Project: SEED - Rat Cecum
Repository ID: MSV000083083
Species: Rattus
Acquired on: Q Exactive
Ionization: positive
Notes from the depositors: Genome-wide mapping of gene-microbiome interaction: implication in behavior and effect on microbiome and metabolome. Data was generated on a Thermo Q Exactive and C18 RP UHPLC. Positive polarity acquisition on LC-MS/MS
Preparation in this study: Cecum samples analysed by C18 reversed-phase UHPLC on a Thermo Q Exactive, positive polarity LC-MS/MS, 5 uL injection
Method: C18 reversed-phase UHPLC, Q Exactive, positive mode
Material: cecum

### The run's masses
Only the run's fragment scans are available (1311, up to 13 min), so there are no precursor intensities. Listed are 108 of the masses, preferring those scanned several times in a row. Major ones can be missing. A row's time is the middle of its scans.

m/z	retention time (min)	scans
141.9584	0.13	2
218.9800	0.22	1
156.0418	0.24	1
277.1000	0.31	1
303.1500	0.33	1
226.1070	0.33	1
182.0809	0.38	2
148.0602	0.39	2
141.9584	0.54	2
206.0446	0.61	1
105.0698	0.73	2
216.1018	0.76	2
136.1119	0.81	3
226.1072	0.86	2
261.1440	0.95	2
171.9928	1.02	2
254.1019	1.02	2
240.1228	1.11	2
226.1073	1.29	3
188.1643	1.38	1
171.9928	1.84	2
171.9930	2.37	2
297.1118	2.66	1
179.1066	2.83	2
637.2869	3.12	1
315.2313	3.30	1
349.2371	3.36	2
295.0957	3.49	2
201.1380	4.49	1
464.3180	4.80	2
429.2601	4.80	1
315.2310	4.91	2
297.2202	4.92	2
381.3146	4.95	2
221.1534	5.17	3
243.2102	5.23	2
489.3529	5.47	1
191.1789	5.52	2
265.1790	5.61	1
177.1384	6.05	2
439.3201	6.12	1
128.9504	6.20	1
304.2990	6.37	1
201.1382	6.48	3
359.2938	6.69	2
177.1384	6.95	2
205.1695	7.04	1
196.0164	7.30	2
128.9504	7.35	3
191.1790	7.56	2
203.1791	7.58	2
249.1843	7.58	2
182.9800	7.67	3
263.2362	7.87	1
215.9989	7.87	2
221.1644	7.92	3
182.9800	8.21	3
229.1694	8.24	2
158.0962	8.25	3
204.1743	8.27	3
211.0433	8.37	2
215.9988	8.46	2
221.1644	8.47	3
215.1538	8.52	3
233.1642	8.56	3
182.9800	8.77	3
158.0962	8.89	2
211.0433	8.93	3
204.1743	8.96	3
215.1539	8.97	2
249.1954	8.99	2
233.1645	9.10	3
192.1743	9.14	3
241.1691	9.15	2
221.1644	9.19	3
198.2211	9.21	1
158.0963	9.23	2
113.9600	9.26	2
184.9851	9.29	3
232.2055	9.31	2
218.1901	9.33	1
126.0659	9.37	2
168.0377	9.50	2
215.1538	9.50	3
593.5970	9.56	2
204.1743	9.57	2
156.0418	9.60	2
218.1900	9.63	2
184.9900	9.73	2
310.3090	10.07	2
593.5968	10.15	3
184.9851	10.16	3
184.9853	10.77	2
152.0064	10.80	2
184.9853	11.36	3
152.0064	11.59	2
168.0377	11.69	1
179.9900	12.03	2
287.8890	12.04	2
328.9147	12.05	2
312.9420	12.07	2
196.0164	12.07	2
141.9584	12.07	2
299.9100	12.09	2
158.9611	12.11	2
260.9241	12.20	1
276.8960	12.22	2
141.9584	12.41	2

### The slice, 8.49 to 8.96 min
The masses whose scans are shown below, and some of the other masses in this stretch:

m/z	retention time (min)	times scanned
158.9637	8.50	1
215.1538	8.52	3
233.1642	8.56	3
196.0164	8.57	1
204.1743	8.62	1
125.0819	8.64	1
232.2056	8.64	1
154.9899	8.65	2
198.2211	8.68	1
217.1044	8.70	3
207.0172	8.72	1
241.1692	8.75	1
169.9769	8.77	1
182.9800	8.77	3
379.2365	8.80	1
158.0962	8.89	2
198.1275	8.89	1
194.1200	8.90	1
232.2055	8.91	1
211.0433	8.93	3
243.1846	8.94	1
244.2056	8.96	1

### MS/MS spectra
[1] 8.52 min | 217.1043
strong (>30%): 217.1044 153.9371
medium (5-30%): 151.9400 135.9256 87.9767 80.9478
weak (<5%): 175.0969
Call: Likely inorganic or metal-containing ion. Estimated probability 0.80.

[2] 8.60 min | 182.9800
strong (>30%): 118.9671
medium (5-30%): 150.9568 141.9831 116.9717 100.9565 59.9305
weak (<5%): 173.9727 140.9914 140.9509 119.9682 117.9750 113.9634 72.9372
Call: Likely inorganic or metal-containing ion. Estimated probability 0.80.

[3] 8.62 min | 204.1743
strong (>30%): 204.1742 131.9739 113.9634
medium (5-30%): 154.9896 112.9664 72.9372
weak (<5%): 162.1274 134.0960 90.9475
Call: Best ion formula, uncertain: C14H22N+. This spectrum alone may not be enough to confirm it. Some main peaks are unassigned, so the spectrum may be mixed.

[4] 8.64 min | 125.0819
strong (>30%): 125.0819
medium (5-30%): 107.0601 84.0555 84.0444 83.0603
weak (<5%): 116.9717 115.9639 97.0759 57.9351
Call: Best ion formula, uncertain: C5H9N4+.

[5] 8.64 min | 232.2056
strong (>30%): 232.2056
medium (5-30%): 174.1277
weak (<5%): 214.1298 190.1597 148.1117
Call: Likely formula C16H25N ([M+H]+, ion C16H26N+). Estimated probability 0.78.
Ranked candidates for C16H25N [M+H]+:
N,4-dimethyl-2-(3-methylbut-1-en-2-yl)-N-propan-2-ylaniline, C=C(c1cc(C)ccc1N(C)C(C)C)C(C)C (7%)
CC=CC=C1N(CCC)C=C(C=CC)C1(C)C (3%)
none of these (90%)
Annotated peaks:
232.2056: precursor
190.1597: C13H20N+ (C3H6 lost)
174.1277: C12H16N+ (C4H10 lost)
148.1117: C10H14N+ (C6H12 lost)

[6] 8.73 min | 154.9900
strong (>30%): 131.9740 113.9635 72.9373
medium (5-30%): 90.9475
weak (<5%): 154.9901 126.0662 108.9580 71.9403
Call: Likely inorganic or metal-containing ion. Estimated probability 0.80.

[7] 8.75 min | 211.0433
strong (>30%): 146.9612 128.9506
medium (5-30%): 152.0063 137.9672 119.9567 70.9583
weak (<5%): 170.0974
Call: Likely inorganic or metal-containing ion. Estimated probability 0.80.

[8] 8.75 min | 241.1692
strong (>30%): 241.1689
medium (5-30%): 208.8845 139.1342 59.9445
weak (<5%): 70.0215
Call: Best ion formula, uncertain: C16H21N2+. A better scan would help confirm this.

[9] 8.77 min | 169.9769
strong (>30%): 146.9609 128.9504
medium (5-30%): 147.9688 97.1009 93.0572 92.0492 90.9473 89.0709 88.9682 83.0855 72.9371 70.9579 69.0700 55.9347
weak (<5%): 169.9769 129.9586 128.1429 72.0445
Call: Likely inorganic or metal-containing ion. Estimated probability 0.80.

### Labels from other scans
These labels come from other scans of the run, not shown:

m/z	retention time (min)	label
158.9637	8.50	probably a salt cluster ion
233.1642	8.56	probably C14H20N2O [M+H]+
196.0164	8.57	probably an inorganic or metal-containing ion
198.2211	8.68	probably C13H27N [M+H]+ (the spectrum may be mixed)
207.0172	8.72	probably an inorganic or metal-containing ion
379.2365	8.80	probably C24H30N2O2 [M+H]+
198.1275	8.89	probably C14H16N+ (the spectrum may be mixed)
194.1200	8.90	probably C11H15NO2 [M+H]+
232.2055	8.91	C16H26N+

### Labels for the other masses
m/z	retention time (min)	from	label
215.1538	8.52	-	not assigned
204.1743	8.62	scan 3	tentatively C14H22N+ (the spectrum may be mixed)
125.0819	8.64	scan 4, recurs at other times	tentatively C5H9N4+ (perhaps background, or a peak's tail)
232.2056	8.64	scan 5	probably C16H25N [M+H]+
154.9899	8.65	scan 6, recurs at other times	probably an inorganic or metal-containing ion (perhaps background, or a peak's tail)
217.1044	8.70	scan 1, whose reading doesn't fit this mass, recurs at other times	not assigned (perhaps background, or a peak's tail)
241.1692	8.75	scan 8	tentatively C16H21N2+
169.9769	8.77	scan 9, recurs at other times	probably an inorganic or metal-containing ion (perhaps background, or a peak's tail)
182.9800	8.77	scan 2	probably an inorganic or metal-containing ion
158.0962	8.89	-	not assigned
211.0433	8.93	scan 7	probably an inorganic or metal-containing ion
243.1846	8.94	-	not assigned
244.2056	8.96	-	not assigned